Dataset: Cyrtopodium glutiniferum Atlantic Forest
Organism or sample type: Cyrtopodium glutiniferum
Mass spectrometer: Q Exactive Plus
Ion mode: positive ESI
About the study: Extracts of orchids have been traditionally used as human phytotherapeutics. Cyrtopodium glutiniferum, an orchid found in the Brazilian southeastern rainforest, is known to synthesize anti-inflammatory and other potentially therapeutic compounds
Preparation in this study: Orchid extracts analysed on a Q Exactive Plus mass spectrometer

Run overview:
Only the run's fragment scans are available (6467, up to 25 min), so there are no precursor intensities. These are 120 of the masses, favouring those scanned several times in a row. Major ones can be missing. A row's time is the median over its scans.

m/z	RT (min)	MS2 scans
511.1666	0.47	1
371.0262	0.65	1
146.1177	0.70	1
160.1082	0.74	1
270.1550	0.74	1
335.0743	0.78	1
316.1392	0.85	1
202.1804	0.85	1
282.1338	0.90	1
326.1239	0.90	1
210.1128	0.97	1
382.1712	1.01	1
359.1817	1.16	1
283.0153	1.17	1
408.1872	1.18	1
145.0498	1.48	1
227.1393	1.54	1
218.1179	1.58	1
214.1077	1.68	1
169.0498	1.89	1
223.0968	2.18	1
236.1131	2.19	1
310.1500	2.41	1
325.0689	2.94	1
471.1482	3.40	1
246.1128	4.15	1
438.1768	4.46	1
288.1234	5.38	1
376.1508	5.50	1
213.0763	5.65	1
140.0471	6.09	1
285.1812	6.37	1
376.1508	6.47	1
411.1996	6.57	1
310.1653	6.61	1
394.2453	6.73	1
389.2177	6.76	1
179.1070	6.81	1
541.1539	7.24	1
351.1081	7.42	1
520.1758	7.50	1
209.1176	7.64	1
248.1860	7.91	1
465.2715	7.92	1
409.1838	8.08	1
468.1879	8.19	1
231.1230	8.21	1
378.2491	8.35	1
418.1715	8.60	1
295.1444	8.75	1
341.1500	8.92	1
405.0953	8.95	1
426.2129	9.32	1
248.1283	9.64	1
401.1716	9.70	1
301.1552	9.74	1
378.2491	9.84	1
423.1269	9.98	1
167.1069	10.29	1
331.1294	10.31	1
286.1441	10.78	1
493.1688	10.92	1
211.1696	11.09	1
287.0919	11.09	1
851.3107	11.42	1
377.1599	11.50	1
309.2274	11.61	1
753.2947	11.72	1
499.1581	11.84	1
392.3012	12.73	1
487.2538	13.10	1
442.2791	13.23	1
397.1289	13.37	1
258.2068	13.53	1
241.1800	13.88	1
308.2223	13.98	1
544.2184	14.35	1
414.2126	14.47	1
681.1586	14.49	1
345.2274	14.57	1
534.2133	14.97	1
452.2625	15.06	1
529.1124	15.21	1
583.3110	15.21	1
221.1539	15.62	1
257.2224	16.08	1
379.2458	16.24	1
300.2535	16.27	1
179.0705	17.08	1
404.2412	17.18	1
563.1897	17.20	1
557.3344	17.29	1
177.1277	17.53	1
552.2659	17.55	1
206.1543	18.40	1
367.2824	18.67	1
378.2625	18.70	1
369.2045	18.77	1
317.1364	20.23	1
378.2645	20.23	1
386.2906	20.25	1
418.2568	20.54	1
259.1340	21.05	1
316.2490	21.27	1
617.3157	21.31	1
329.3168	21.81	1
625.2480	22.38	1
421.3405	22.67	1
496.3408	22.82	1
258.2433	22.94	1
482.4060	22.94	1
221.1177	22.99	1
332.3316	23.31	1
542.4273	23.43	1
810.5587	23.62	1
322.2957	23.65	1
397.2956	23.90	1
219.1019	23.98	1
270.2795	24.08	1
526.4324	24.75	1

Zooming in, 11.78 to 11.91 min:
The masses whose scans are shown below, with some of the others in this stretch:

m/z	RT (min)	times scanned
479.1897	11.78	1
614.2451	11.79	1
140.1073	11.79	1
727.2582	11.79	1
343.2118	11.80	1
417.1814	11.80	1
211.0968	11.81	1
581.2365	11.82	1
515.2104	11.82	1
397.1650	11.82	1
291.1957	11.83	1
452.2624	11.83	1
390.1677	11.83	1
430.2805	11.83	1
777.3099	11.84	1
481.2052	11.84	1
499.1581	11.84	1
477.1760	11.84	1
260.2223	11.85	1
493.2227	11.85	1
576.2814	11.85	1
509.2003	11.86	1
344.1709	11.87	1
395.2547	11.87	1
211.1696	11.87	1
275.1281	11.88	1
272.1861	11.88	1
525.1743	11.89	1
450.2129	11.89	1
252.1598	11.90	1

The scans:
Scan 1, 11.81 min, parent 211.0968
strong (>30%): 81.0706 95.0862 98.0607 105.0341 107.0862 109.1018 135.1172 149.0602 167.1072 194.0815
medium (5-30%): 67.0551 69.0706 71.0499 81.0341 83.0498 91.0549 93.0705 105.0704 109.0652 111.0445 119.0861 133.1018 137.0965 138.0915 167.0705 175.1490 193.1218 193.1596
Tentatively 2-(2-Hydroxyethoxy)ethyl benzoate, O=C(OCCOCCO)c1ccccc1 (C11H14O4, [M+H]+). (p = 0.61). Class: Benzene and substituted derivatives.
Annotated peaks:
67.0551 C5H7+ (loss of C6H8O4)
69.0706 C5H9+ (loss of C6H6O4)
71.0499 C4H7O+ (loss of C7H8O3)
81.0341 C5H5O+ (loss of C6H10O3)
81.0706 C6H9+ (loss of C5H6O4)
83.0498 C5H7O+ (loss of C6H8O3)
91.0549 C7H7+ (loss of C4H8O4)
93.0705 C7H9+ (loss of C4H6O4)
95.0862 C7H11+ (loss of C4H4O4)
105.0341 C7H5O+ (loss of C4H10O3)
105.0704 C8H9+ (loss of C3H6O4)
107.0862 C8H11+ (loss of C3H4O4)
109.0652 C7H9O+ (loss of C4H6O3)
109.1018 C8H13+ (loss of C3H2O4)
111.0445 C6H7O2+ (loss of C5H8O2)
119.0861 C9H11+ (loss of C2H4O4)
133.1018 C10H13+ (loss of CH2O4)
137.0965 C9H13O+ (loss of C2H2O3)
149.0602 C9H9O2+ (loss of C2H6O2)
167.0705 C9H11O3+ (loss of C2H4O)
167.1072 C10H15O2+ (loss of CO2)
Structure candidates for C11H14O4 [M+H]+, most likely first:
2-(2-Hydroxyethoxy)ethyl benzoate, O=C(OCCOCCO)c1ccccc1, p=0.61
something else, p=0.39

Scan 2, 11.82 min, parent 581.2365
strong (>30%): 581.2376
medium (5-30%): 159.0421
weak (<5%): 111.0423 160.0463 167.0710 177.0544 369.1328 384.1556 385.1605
Tentatively COc1cc(CC(CO)C(CO)Cc2ccc(OC(CO)C(O)c3ccc(O)c(OC)c3)c(OC)c2)ccc1O (C30H38O10, [M+Na]+). (p = 0.52). Class: Dibenzylbutane lignans.
Annotated peaks:
111.0423 C4H8NaO2+
159.0421 C8H8NaO2+
369.1328 C19H22NaO6+
384.1556 C20H25NaO6+•
581.2376 C30H38NaO10+ precursor
Structure candidates for C30H38O10 [M+Na]+, most likely first:
COc1cc(CC(CO)C(CO)Cc2ccc(OC(CO)C(O)c3ccc(O)c(OC)c3)c(OC)c2)ccc1O, p=0.52
something else, p=0.48

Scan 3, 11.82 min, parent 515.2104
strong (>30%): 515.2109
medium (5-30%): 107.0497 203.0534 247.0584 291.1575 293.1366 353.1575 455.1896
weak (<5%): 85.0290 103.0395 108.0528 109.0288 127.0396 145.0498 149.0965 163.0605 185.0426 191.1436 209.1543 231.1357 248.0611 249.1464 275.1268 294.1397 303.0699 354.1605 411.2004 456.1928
Likely formula C22H36O12 ([M+Na]+, ion C22H36NaO12+). (p = 0.99).
Annotated peaks:
85.0290 C4H5O2+
103.0395 C4H7O3+
107.0497 C7H7O+
127.0396 C6H7O3+
145.0498 C6H9O4+
149.0965 C10H13O+
163.0605 C6H11O5+
185.0426 C6H10NaO5+
191.1436 C13H19O+
203.0534 C6H12NaO6+
209.1543 C13H21O2+
247.0584 C11H12NaO5+
249.1464 C13H22NaO3+
275.1268 C14H20NaO4+
291.1575 C15H24NaO4+
293.1366 C14H22NaO5+
303.0699 C10H16NaO9+
411.2004 C19H32NaO8+ (loss of C3H4O4)
515.2109 C22H36NaO12+ precursor

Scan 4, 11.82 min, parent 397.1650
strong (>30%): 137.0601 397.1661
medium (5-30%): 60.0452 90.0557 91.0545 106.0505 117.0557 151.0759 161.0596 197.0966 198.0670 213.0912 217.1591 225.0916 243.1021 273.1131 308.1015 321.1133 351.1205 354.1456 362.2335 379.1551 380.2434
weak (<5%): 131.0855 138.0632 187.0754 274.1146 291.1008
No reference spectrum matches. No confident formula. Losses from the precursor: H2O to 379.1551. Low-mass fragments fit 106.0505 C3H8NO3+, 91.0545 C7H7+, 90.0557 C3H8NO2+.

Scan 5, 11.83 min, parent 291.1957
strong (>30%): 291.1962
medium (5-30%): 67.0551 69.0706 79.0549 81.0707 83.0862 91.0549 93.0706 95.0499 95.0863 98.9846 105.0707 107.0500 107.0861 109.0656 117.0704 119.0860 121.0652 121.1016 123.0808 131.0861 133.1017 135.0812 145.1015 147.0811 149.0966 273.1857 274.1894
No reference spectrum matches. No confident formula. Losses from the precursor: H2O to 273.1857. Low-mass fragments fit 149.0966 C10H13O+, 145.1015 C11H13+, 135.0812 C9H11O+, 133.1017 C10H13+, 131.0861 C10H11+, 123.0808 C8H11O+, 121.1016 C9H13+, 121.0652 C8H9O+, 119.0860 C9H11+, 117.0704 C9H9+, 109.0656 C7H9O+, 107.0861 C8H11+, 107.0500 C7H7O+, 105.0707 C8H9+, 95.0863 C7H11+, 95.0499 C6H7O+, 93.0706 C7H9+, 91.0549 C7H7+, 83.0862 C6H11+, 81.0707 C6H9+, 79.0549 C6H7+, 69.0706 C5H9+. Possible markers: 91.0549 (benzyl or tropylium).

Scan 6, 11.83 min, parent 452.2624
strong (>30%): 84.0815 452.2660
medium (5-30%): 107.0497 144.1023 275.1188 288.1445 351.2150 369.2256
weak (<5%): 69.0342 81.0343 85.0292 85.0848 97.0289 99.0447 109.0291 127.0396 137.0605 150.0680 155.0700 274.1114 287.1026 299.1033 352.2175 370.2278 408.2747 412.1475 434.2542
Composition C22H39NNaO7+; not identified further. Another ion of the same compound would help confirm this. (p = 0.98).
Annotated peaks:
69.0342 C4H5O+
81.0343 C5H5O+
84.0815 C5H10N+
107.0497 C7H7O+
127.0396 C6H7O3+
144.1023 C7H14NO2+
351.2150 C18H32NaO5+ (loss of C4H7NO2)
369.2256 C18H34NaO6+ (loss of C4H5NO)
434.2542 C22H37NNaO6+ (loss of H2O)
452.2660 C22H39NNaO7+ precursor

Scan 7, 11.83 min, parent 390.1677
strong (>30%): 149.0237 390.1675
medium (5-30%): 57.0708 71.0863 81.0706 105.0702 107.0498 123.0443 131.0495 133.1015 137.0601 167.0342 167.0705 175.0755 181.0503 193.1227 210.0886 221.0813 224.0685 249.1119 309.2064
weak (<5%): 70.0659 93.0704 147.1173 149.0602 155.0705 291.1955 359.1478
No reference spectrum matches. No confident formula. Low-mass fragments fit 149.0237 C8H5O3+, 133.1015 C10H13+, 131.0495 C9H7O+, 123.0443 C7H7O2+, 107.0498 C7H7O+, 105.0702 C8H9+, 81.0706 C6H9+, 71.0863 C5H11+. Possible markers: 149.0237 (phthalate).

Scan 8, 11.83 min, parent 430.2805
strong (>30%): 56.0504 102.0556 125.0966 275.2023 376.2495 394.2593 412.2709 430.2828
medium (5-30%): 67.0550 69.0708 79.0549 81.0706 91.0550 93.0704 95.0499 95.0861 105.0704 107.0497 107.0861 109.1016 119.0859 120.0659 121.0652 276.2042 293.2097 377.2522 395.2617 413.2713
Composition C22H40NO7+; not identified further. (p = 1.00).
Annotated peaks:
56.0504 C3H6N+
67.0550 C5H7+
69.0708 C5H9+
79.0549 C6H7+
81.0706 C6H9+
91.0550 C7H7+
93.0704 C7H9+
95.0499 C6H7O+
95.0861 C7H11+
102.0556 C4H8NO2+
105.0704 C8H9+
107.0497 C7H7O+
107.0861 C8H11+
109.1016 C8H13+
119.0859 C9H11+
120.0659 C4H10NO3+
121.0652 C8H9O+
125.0966 C8H13O+
376.2495 C22H34NO4+ (loss of 3 H2O)
412.2709 C22H38NO6+ (loss of H2O)
430.2828 C22H40NO7+ precursor

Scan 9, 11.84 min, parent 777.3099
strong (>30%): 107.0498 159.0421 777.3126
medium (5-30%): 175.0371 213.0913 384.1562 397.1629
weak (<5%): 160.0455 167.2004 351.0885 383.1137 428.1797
Tentative composition C40H50NaO14+. (p = 0.59).
Annotated peaks:
107.0498 C7H7O+
159.0421 C8H8NaO2+
175.0371 C8H8NaO3+
213.0913 C14H13O2+
777.3126 C40H50NaO14+ precursor
Structure candidates for C40H50O14 [M+Na]+, most likely first:
COc1cc(C(O)C(CO)Oc2ccc(CC(CO)C(CO)Cc3ccc(OC(CO)C(O)c4ccc(O)c(OC)c4)c(OC)c3)cc2OC)ccc1O, p=0.06
COc1cc(CC(CO)C(CO)Cc2ccc(OC(CO)C(O)c3ccc(OC(CO)C(O)c4ccc(O)c(OC)c4)c(OC)c3)c(OC)c2)ccc1O (in silico), p=0.05
COc1cc(CC(O)(CO)C(CO)Cc2ccc(O)c(OCOc3ccc(CC(CO)C(O)(CO)Cc4ccc(O)c(OC)c4)cc3OC)c2)ccc1O, p=0.04
something else, p=0.85

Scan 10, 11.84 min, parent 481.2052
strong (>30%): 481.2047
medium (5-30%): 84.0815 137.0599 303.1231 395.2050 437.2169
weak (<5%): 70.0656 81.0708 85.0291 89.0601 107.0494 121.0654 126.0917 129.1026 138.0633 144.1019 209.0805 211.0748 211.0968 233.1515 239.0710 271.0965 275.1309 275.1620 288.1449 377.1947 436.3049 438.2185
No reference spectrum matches. Candidate ion formulas, none certain: C20H29N6O8+ 0.10. Losses from the precursor: CO2 to 437.2169, C3H2O3 to 395.2050. Low-mass fragments fit 129.1026 C6H13N2O+, 126.0917 C7H12NO+, 121.0654 C8H9O+, 107.0494 C7H7O+, 89.0601 C4H9O2+, 85.0291 C4H5O2+, 84.0815 C5H10N+, 70.0656 C4H8N+. Possible markers: 84.0815 (lysine or pipecolate immonium).

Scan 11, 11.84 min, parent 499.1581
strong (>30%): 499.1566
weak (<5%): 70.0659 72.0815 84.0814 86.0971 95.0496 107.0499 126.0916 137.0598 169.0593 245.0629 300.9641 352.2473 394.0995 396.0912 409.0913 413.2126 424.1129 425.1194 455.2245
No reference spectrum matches. No confident formula. Low-mass fragments fit 126.0916 C7H12NO+, 107.0499 C7H7O+, 95.0496 C6H7O+, 86.0971 C5H12N+, 84.0814 C5H10N+, 72.0815 C4H10N+, 70.0659 C4H8N+. Possible markers: 86.0971 (leucine or isoleucine immonium), 84.0814 (lysine or pipecolate immonium).

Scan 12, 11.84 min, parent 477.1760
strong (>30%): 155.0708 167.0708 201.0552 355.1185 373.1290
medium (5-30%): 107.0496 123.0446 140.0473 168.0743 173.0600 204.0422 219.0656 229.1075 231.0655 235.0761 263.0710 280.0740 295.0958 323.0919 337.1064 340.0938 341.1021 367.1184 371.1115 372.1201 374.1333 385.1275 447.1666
Likely formula C24H28O10 ([M+H]+, ion C24H29O10+). (p = 0.82).
Annotated peaks:
107.0496 C7H7O+
123.0446 C7H7O2+
140.0473 C7H8O3+•
155.0708 C8H11O3+
167.0708 C9H11O3+
173.0600 C11H9O2+
201.0552 C12H9O3+
204.0422 C11H8O4+•
219.0656 C12H11O4+
229.1075 C11H17O5+
231.0655 C13H11O4+
235.0761 C16H11O2+
355.1185 C20H19O6+ (loss of C4H10O4)
367.1184 C21H19O6+
373.1290 C20H21O7+ (loss of C4H8O3)
447.1666 C23H27O9+ (loss of CH2O)
Structure candidates for C24H28O10 [M+H]+, most likely first:
COc1cc(C2Oc3c(OC)cc(C=CC(=O)O)cc3C2CO)cc(OC)c1OC(CO)CO (in silico), p=0.13
something else, p=0.87

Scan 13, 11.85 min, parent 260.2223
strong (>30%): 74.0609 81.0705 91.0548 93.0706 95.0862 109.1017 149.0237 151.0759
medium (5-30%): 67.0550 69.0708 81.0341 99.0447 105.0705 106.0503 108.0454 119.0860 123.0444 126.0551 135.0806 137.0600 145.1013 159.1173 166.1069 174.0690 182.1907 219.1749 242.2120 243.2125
Tentative composition C14H30NO3+. (p = 0.62).
Annotated peaks:
67.0550 C5H7+
69.0708 C5H9+ (loss of C9H21NO3)
74.0609 C3H8NO+ (loss of C11H22O2)
81.0341 C5H5O+
81.0705 C6H9+
91.0548 C7H7+
93.0706 C7H9+
95.0862 C7H11+
99.0447 C5H7O2+
105.0705 C8H9+
106.0503 C3H8NO3+ (loss of C11H22)
109.1017 C8H13+
119.0860 C9H11+
135.0806 C9H11O+
182.1907 C12H24N+ (loss of C2H6O3)
242.2120 C14H28NO2+ (loss of H2O)

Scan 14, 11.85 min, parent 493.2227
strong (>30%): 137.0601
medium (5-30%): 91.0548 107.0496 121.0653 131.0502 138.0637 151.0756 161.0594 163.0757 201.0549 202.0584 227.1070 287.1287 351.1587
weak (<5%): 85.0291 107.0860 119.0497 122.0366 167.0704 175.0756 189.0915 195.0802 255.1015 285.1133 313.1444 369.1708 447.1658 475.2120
Likely formula C29H32O7 ([M+H]+, ion C29H33O7+). (p = 0.81).
Annotated peaks:
91.0548 C7H7+
107.0496 C7H7O+
121.0653 C8H9O+
131.0502 C9H7O+
137.0601 C8H9O2+
151.0756 C9H11O2+
163.0757 C10H11O2+
167.0704 C9H11O3+
175.0756 C11H11O2+
201.0549 C12H9O3+
227.1070 C15H15O2+
287.1287 C17H19O4+

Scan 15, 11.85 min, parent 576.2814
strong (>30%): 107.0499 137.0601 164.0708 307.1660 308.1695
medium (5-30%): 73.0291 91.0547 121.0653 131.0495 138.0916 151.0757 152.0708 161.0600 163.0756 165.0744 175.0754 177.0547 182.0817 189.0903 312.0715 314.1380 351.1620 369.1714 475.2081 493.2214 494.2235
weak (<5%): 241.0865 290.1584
Elutes with scan 2, and the two masses fit one molecule, C30H38O10, as [M+Na]+ there and [M+NH4]+ here. The ion is then C30H42NO10+.
Annotated peaks:
73.0291 C3H5O2+
91.0547 C7H7+
107.0499 C7H7O+
121.0653 C8H9O+
131.0495 C9H7O+
137.0601 C8H9O2+
151.0757 C9H11O2+
152.0708 C8H10NO2+
161.0600 C10H9O2+
163.0756 C10H11O2+
164.0708 C9H10NO2+
175.0754 C11H11O2+
177.0547 C10H9O3+
182.0817 C9H12NO3+
241.0865 C15H13O3+
314.1380 C15H22O7+•
369.1714 C22H25O5+

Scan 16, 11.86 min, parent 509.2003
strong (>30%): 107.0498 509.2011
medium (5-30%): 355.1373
Likely formula C23H34O11 ([M+Na]+, ion C23H34NaO11+). Another ion of the same compound would help confirm this. (p = 0.73).
Annotated peaks:
107.0498 C7H7O+
355.1373 C15H24NaO8+ (loss of C8H10O3)
509.2011 C23H34NaO11+ precursor

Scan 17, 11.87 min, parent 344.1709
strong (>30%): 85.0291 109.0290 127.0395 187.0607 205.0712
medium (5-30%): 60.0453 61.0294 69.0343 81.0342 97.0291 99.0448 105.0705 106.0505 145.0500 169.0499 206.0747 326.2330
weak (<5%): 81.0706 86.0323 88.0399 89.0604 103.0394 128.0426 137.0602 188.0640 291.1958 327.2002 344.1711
Likely formula C16H22O7 ([M+NH4]+, ion C16H26NO7+). (p = 1.00).
Annotated peaks:
61.0294 C2H5O2+
69.0343 C4H5O+
81.0342 C5H5O+
81.0706 C6H9+
85.0291 C4H5O2+
89.0604 C4H9O2+
97.0291 C5H5O2+
99.0448 C5H7O2+
105.0705 C8H9+
109.0290 C6H5O2+
127.0395 C6H7O3+
145.0500 C6H9O4+ (loss of C10H17NO3)
169.0499 C8H9O4+ (loss of C8H17NO3)
187.0607 C8H11O5+ (loss of C8H15NO2)
205.0712 C8H13O6+ (loss of C8H13NO)
344.1711 C16H26NO7+ precursor
Structure candidates for C16H22O7 [M+NH4]+, most likely first:
CC(=O)OCC1OC(OCCc2ccccc2)C(O)C(O)C1O (in silico), p=0.16
something else, p=0.84

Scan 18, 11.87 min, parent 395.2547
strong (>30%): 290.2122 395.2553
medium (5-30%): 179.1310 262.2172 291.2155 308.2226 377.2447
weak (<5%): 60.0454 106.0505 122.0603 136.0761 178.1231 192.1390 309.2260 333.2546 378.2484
Likely formula C21H34N2O5 ([M+H]+, ion C21H35N2O5+). (p = 0.73). Class: Carboxylic acids and derivatives.
Annotated peaks:
262.2172 C17H28NO+ (loss of C4H7NO4)
290.2122 C18H28NO2+ (loss of C3H7NO3)
308.2226 C18H30NO3+ (loss of C3H5NO2)
333.2546 C20H33N2O2+ (loss of CH2O3)
377.2447 C21H33N2O4+ (loss of H2O)
395.2553 C21H35N2O5+ precursor

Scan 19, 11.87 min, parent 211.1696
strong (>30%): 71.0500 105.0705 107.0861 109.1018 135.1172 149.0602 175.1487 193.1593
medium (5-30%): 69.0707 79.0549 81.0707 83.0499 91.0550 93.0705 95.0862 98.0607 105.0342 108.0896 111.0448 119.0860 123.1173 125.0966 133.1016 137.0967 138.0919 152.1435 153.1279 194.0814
Composition C13H23O2+; not identified further. (p = 1.00).
Annotated peaks:
69.0707 C5H9+ (loss of C8H14O2)
71.0500 C4H7O+ (loss of C9H16O)
79.0549 C6H7+ (loss of C7H16O2)
81.0707 C6H9+ (loss of C7H14O2)
83.0499 C5H7O+ (loss of C8H16O)
91.0550 C7H7+
93.0705 C7H9+ (loss of C6H14O2)
95.0862 C7H11+ (loss of C6H12O2)
105.0705 C8H9+
107.0861 C8H11+ (loss of C5H12O2)
109.1018 C8H13+ (loss of C5H10O2)
111.0448 C6H7O2+ (loss of C7H16)
123.1173 C9H15+ (loss of C4H8O2)
125.0966 C8H13O+ (loss of C5H10O)
133.1016 C10H13+
135.1172 C10H15+ (loss of C3H8O2)
137.0967 C9H13O+ (loss of C4H10O)
153.1279 C10H17O+ (loss of C3H6O)
175.1487 C13H19+ (loss of 2 H2O)
193.1593 C13H21O+ (loss of H2O)

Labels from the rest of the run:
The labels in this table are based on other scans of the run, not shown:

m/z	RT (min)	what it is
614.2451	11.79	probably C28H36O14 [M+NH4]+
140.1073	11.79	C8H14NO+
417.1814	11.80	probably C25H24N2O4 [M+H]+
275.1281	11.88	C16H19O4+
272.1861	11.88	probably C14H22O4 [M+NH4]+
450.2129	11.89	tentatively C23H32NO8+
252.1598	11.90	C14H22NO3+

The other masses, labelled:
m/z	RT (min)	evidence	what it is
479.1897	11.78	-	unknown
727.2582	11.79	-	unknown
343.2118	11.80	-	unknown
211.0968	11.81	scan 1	tentatively 2-(2-Hydroxyethoxy)ethyl benzoate, C11H14O4 [M+H]+, usually a lab contaminant
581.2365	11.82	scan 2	tentatively COc1cc(CC(CO)C(CO)Cc2ccc(OC(CO)C(O)c3ccc(O)c(OC)c3)c(OC)c2)ccc1O, C30H38O10 [M+Na]+
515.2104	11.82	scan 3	probably C22H36O12 [M+Na]+
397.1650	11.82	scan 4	unknown
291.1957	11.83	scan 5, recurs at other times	unknown (perhaps background, or a peak's tail)
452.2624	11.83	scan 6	probably C22H39NNaO7+
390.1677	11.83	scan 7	unknown
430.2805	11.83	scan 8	C22H40NO7+
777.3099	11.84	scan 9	tentatively C40H50NaO14+
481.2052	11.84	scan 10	unknown
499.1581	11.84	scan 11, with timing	probably [M+Na]+ of the molecule that gives 477.1760 (C24H28O10)
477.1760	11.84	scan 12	probably C24H28O10 [M+H]+
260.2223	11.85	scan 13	tentatively C14H30NO3+
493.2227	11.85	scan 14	probably C29H32O7 [M+H]+
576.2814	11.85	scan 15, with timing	probably [M+NH4]+ of the molecule that gives 581.2365 (C30H38O10)
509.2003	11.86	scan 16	probably C23H34O11 [M+Na]+
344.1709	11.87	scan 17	probably C16H22O7 [M+NH4]+
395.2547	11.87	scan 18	probably C21H34N2O5 [M+H]+
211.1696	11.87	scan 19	C13H23O2+
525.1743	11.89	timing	probably [M+K]+ of the molecule that gives 509.2003 (C23H34O11)

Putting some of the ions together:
- At 11.82 min, 2 masses probably come from one molecule, tentatively COc1cc(CC(CO)C(CO)Cc2ccc(OC(CO)C(O)c3ccc(O)c(OC)c3)c(OC)c2)ccc1O (C30H38O10): 581.2365 [M+Na]+ and 576.2814 [M+NH4]+.
- At 11.84 min, 2 masses probably come from one molecule, C24H28O10: 477.1760 [M+H]+ and 499.1581 [M+Na]+.
- At 11.86 min, 2 masses probably come from one molecule, C23H34O11: 509.2003 [M+Na]+ and 525.1743 [M+K]+.